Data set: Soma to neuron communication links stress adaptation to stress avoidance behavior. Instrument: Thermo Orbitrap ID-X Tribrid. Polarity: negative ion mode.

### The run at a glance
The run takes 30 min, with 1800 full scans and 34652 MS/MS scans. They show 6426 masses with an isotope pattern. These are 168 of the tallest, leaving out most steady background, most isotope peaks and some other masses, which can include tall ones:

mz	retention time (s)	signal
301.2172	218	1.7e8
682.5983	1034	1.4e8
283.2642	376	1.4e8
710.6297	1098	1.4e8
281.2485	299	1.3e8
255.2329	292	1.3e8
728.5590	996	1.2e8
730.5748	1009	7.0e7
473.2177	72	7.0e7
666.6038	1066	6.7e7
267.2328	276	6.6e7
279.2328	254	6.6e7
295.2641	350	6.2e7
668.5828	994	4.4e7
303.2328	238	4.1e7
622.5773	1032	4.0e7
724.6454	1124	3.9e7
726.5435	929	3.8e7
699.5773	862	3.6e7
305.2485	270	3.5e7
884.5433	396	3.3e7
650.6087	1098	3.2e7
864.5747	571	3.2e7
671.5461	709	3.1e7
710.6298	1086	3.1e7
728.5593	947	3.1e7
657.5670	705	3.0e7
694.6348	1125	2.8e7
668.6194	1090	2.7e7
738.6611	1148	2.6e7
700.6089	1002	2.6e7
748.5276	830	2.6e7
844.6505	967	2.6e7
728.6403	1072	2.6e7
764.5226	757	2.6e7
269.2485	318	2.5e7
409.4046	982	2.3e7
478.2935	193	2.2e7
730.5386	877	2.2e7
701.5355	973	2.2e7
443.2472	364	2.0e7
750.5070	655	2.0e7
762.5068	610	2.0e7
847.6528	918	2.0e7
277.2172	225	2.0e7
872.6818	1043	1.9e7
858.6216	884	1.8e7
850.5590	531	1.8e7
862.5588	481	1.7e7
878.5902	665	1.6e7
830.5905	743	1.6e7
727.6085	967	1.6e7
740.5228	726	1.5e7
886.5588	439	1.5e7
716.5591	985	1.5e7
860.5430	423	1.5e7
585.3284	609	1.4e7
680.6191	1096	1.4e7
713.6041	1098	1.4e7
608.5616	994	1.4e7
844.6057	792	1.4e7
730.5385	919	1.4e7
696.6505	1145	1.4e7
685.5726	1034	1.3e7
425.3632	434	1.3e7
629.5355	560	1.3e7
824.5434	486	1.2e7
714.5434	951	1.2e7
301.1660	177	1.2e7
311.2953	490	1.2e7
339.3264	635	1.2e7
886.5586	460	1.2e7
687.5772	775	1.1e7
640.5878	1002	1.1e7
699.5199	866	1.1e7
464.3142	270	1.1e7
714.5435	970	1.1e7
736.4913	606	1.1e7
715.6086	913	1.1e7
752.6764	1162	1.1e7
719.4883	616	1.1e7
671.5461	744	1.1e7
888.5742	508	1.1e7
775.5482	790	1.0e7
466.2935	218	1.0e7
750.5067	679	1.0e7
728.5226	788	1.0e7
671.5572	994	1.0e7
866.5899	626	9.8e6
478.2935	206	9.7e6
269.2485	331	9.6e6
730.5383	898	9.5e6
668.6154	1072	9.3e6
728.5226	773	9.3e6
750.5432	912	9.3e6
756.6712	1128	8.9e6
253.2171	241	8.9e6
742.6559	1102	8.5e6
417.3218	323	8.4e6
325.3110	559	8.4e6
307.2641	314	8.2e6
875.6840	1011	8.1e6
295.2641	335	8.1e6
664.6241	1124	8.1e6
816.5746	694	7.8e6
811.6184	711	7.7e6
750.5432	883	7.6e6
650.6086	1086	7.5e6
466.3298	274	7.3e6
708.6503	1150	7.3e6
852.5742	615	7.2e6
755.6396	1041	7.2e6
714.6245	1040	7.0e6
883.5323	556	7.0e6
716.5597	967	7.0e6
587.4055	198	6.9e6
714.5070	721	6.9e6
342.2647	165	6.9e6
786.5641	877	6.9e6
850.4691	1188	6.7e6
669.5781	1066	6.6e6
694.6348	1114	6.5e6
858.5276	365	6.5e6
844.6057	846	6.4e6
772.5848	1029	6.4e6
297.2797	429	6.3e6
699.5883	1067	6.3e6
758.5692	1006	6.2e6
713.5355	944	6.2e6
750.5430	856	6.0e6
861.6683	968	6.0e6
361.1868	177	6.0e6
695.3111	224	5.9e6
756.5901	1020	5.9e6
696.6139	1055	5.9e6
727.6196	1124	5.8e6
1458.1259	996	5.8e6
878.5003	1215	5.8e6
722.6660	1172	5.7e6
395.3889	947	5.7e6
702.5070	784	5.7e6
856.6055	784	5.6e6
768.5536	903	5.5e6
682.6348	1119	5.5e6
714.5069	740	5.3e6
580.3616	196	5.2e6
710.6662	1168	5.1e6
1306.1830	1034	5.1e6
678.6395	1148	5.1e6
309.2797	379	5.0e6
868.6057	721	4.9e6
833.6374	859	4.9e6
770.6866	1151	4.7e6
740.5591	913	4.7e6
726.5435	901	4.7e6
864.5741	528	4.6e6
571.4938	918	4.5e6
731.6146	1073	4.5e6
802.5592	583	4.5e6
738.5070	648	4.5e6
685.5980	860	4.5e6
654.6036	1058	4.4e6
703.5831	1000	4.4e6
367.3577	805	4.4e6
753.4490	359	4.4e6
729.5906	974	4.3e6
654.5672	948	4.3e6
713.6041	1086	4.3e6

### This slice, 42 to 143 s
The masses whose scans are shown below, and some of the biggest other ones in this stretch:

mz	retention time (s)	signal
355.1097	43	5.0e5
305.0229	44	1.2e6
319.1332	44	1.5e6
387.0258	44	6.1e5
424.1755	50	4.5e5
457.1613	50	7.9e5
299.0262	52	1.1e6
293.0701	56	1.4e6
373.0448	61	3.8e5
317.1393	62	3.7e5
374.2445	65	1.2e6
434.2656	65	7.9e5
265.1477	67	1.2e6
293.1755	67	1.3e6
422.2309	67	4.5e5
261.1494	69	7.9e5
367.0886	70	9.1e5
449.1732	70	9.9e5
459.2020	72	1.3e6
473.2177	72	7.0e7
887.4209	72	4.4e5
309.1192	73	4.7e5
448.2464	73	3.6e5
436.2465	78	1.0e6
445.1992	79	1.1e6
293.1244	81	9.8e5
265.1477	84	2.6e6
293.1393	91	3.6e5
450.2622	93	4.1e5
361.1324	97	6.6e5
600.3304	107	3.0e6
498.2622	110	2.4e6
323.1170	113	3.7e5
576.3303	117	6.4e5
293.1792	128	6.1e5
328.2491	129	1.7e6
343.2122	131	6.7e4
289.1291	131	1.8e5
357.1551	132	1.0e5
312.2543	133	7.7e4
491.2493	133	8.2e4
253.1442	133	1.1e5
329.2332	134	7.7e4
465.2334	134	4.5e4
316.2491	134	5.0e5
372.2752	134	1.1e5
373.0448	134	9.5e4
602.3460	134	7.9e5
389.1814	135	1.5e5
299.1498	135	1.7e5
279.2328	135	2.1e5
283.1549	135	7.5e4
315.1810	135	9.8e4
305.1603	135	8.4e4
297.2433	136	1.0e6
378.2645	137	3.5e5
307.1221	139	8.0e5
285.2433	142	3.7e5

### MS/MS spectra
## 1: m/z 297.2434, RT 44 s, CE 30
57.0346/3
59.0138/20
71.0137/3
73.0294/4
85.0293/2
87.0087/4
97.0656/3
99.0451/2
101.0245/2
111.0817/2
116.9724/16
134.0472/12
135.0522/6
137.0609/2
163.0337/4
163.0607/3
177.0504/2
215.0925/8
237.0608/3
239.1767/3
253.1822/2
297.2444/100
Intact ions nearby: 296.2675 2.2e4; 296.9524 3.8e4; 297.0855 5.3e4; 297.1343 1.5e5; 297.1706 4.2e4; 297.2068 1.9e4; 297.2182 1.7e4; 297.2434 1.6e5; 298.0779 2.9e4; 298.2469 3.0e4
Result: Ion formula probably C18H33O3-. The spectrum may be mixed.

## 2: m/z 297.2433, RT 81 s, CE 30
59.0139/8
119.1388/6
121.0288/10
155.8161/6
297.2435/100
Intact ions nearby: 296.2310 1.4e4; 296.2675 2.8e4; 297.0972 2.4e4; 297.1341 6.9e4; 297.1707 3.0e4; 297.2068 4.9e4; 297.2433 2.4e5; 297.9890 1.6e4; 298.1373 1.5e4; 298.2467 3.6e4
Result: Composition C18H33O3-; not identified further.

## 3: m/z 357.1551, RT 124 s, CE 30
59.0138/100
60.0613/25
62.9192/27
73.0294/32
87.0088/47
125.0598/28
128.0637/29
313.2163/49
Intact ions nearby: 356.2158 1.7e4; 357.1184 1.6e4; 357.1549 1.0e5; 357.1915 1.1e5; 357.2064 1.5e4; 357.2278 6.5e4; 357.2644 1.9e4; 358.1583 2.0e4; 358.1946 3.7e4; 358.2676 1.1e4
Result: Ion formula probably C17H25O8-. This scan alone may not settle the call. Confidence 0.88. The spectrum may be mixed.
Peak assignments:
  128.0637 C10H8-•
  125.0598 C7H9O2-
  87.0088 C3H3O3-
  73.0294 C3H5O2-
  59.0138 C2H3O2-

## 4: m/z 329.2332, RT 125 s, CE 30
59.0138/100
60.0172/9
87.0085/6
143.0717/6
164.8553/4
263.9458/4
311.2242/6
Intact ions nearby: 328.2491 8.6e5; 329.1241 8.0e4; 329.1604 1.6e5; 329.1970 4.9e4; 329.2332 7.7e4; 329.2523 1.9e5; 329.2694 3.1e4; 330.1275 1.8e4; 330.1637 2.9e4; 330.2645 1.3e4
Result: Ion formula probably C18H33O5-. Confidence 0.57. The spectrum may be mixed.
Peak assignments:
  143.0717 C7H11O3-
  87.0085 C3H3O3-
  59.0138 C2H3O2-

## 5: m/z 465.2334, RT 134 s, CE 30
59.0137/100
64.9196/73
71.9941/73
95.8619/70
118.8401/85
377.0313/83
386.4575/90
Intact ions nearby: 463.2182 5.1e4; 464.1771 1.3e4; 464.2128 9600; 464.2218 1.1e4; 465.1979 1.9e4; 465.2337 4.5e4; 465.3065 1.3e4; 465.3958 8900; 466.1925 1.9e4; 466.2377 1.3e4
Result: Ion formula probably C21H37O11-. Another ion of the same compound would help confirm this. Much of the strong signal is not assigned to this ion.

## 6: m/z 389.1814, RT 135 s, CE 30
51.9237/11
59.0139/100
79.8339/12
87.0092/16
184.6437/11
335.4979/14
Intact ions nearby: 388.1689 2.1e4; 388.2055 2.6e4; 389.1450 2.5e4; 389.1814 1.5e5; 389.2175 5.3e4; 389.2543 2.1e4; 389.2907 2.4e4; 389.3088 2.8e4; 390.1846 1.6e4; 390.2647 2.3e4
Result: Ion formula probably C18H29O9-. Confidence 0.83.
Peak assignments:
  87.0092 C3H3O3-
  59.0139 C2H3O2-

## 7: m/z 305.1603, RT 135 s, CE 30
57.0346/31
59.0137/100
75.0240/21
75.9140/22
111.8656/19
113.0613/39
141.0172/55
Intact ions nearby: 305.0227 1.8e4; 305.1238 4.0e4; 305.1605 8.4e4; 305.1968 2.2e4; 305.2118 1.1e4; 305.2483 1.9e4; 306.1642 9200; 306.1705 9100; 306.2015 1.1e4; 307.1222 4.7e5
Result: Ion formula probably C14H25O7-. This scan alone may not settle the call. Confidence 0.81. The spectrum may be mixed.
Peak assignments:
  113.0613 C6H9O2-
  59.0137 C2H3O2-
  57.0346 C3H5O-

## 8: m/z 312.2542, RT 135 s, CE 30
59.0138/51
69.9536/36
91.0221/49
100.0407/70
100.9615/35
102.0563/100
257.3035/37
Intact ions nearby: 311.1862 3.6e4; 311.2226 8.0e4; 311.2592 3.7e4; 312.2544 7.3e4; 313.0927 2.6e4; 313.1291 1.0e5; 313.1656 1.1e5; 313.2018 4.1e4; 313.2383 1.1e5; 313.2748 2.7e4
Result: Ion formula probably C18H34NO3-. Confidence 0.69.
Peak assignments:
  102.0563 C4H8NO2-
  100.0407 C4H6NO2-
  59.0138 C2H3O2-

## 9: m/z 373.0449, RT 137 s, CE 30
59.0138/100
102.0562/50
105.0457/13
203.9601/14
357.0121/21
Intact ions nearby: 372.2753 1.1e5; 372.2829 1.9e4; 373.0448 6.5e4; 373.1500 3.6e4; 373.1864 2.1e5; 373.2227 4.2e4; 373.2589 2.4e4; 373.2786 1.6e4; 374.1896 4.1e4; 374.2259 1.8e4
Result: No confident match or formula. The spectrum may be mixed.

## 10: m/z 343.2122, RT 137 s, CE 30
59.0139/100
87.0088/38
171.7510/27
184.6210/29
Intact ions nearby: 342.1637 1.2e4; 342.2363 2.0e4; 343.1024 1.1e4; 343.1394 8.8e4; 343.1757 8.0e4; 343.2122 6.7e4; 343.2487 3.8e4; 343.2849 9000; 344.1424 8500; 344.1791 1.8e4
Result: Composition C18H31O6-; not identified further. Confidence 0.98. The spectrum may be mixed.
Peak assignments:
  87.0088 C3H3O3-
  59.0139 C2H3O2-

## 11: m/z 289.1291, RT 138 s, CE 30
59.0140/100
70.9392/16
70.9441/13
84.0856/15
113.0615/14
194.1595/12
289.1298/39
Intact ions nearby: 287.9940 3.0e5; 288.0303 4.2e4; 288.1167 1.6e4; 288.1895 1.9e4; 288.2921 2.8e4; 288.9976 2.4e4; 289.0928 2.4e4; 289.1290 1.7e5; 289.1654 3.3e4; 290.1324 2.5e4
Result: Ion formula probably C13H21O7-. This scan alone may not settle the call. Confidence 0.86.
Peak assignments:
  289.1298 C13H21O7- precursor
  113.0615 C6H9O2-
  59.0140 C2H3O2-

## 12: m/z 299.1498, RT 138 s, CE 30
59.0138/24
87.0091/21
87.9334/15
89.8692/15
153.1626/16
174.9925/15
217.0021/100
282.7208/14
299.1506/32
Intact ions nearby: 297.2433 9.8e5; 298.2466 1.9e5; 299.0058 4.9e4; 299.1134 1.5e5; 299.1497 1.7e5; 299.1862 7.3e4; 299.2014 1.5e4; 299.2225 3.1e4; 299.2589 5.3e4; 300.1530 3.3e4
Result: Ion formula probably C15H23O6-. Another ion of the same compound would help confirm this. The spectrum may be mixed.

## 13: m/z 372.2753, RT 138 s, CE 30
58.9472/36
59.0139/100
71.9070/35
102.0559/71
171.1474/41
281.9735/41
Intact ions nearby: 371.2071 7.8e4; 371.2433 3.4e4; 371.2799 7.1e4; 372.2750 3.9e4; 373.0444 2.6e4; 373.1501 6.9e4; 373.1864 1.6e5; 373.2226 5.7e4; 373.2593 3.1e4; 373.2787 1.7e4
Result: Ion formula probably C20H38NO5-. This scan alone may not settle the call. Confidence 0.90. The spectrum may be mixed.
Peak assignments:
  102.0559 C4H8NO2-
  59.0139 C2H3O2-

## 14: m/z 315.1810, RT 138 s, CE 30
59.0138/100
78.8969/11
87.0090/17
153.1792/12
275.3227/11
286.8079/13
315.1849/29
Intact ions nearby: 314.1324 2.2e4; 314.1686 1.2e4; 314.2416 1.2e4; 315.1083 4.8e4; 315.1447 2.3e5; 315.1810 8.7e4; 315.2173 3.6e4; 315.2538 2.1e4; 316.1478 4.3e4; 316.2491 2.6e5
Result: Ion formula probably C16H27O6-. Confidence 0.76. The spectrum may be mixed.
Peak assignments:
  315.1849 C16H27O6- precursor
  87.0090 C3H3O3-
  59.0138 C2H3O2-

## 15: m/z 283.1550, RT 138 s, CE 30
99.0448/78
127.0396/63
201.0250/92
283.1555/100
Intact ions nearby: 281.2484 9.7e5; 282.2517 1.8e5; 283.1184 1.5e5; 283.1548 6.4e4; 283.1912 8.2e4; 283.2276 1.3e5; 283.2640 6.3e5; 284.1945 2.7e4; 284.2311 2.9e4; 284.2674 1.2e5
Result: Composition C15H23O5-; not identified further. This scan alone may not settle the call. Confidence 0.94. The spectrum may be mixed.
Peak assignments:
  283.1555 C15H23O5- precursor
  127.0396 C6H7O3-
  99.0448 C5H7O2-

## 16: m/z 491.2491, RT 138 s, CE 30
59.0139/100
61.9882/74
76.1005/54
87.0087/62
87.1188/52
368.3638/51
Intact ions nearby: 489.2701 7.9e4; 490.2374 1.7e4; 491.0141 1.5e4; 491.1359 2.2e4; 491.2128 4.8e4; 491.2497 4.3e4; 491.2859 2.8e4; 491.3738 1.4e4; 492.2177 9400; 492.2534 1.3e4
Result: Composition C23H39O11-; not identified further. Another ion of the same compound would help confirm this. Confidence 0.90.
Peak assignments:
  87.1188 C6H15-
  87.0087 C3H3O3-
  59.0139 C2H3O2-

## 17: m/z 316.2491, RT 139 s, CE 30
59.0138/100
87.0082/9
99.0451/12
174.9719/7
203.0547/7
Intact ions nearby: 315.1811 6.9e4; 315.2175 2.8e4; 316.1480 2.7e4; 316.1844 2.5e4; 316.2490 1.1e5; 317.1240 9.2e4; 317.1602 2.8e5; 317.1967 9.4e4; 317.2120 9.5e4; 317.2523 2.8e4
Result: Composition C17H34NO4-; not identified further. This scan alone may not settle the call. Confidence 0.98.
Peak assignments:
  99.0451 C5H7O2-
  87.0082 C3H3O3-
  59.0138 C2H3O2-

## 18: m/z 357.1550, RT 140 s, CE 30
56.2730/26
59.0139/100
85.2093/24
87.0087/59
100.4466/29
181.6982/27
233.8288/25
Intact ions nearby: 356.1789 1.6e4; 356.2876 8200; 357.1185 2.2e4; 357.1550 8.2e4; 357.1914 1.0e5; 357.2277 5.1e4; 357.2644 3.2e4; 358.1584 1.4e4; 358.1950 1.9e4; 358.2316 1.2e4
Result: Composition C17H25O8-; not identified further. Confidence 0.90. The spectrum may be mixed.
Peak assignments:
  87.0087 C3H3O3-
  59.0139 C2H3O2-

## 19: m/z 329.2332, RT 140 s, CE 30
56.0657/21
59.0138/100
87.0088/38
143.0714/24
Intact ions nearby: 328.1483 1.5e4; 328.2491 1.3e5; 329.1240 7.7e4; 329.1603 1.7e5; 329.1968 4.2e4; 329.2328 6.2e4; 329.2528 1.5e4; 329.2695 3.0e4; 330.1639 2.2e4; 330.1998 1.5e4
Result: Composition C18H33O5-; not identified further. This scan alone may not settle the call. Confidence 0.97. The spectrum may be mixed.
Peak assignments:
  143.0714 C7H11O3-
  87.0088 C3H3O3-
  59.0138 C2H3O2-

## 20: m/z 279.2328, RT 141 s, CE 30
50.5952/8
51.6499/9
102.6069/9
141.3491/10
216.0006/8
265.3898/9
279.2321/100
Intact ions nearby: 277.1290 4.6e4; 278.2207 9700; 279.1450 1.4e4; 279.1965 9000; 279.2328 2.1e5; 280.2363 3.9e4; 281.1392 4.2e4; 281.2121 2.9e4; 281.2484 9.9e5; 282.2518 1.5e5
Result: Ion formula probably C18H31O2-. Another ion of the same compound would help confirm this.

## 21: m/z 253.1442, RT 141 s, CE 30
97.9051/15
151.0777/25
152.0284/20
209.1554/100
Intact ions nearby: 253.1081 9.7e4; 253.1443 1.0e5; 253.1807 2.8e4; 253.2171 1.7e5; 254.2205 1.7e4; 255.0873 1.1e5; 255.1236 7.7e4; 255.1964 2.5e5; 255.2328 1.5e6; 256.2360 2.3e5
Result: Composition C14H21O4-; not identified further. Confidence 0.91.
Peak assignments:
  209.1554 C13H21O2-

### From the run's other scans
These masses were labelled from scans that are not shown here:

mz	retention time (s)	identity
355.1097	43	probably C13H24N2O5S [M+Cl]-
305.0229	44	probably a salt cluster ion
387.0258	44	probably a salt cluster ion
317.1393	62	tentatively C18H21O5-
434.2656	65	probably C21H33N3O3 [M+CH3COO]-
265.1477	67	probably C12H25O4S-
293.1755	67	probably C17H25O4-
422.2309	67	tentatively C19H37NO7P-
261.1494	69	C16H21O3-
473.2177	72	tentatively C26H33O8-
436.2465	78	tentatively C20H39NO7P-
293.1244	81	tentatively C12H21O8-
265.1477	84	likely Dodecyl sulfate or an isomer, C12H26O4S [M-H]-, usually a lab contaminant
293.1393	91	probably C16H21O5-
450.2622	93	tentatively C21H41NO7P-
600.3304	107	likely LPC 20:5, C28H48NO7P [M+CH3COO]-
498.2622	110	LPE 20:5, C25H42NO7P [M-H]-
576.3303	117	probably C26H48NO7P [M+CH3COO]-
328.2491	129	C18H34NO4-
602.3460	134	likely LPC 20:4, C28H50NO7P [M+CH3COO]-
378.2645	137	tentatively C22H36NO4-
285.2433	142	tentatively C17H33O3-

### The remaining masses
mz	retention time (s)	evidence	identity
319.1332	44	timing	probably [M-H]- of the molecule that gives 355.1097 (C13H24N2O5S)
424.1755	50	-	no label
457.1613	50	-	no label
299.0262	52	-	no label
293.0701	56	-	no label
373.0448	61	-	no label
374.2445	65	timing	probably [M-H]- of the molecule that gives 434.2656 (C21H33N3O3)
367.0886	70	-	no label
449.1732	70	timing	probably [M+Cl]- of the molecule that gives 473.2177 (tentatively C24H30O6)
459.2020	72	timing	probably [M+HCOO]- of the molecule that gives 473.2177 (tentatively C24H30O6)
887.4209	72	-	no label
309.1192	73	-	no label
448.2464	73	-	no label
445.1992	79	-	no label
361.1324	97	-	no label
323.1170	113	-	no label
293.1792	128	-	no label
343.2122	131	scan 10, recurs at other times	C18H31O6- (the spectrum may be mixed) (perhaps background, or a peak's tail)
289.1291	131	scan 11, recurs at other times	tentatively C13H21O7- (perhaps background, or a peak's tail)
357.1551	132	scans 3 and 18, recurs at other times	tentatively C17H25O8- (the spectrum may be mixed) (perhaps background, or a peak's tail)
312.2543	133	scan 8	tentatively C18H34NO3-
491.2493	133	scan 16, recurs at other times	probably C23H39O11- (perhaps background, or a peak's tail)
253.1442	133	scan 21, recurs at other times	C14H21O4- (perhaps background, or a peak's tail)
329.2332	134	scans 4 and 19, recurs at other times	tentatively C18H33O5- (the spectrum may be mixed) (perhaps background, or a peak's tail)
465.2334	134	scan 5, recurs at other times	tentatively C21H37O11- (the spectrum may be mixed) (perhaps background, or a peak's tail)
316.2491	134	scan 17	probably C17H34NO4-
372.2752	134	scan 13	tentatively C20H38NO5- (the spectrum may be mixed)
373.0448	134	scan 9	no label
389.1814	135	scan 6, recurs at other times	tentatively C18H29O9- (perhaps background, or a peak's tail)
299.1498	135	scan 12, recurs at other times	tentatively C15H23O6- (the spectrum may be mixed) (perhaps background, or a peak's tail)
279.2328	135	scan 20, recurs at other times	tentatively C18H31O2- (perhaps background, or a peak's tail)
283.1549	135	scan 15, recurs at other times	probably C15H23O5- (the spectrum may be mixed) (perhaps background, or a peak's tail)
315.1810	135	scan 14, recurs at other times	tentatively C16H27O6- (the spectrum may be mixed) (perhaps background, or a peak's tail)
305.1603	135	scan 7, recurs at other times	tentatively C14H25O7- (the spectrum may be mixed) (perhaps background, or a peak's tail)
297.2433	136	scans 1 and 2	tentatively C18H33O3- (the spectrum may be mixed)
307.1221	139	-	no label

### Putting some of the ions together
- At 43 s, 2 masses probably come from one molecule, C13H24N2O5S: 355.1097 [M+Cl]- and 319.1332 [M-H]-.
- At 65 s, 2 masses probably come from one molecule, C21H33N3O3: 434.2656 [M+CH3COO]- and 374.2445 [M-H]-.
- At 72 s, 3 masses probably come from one molecule, C24H30O6: 473.2177 [M+CH3COO]-, 459.2020 [M+HCOO]- and 449.1732 [M+Cl]-.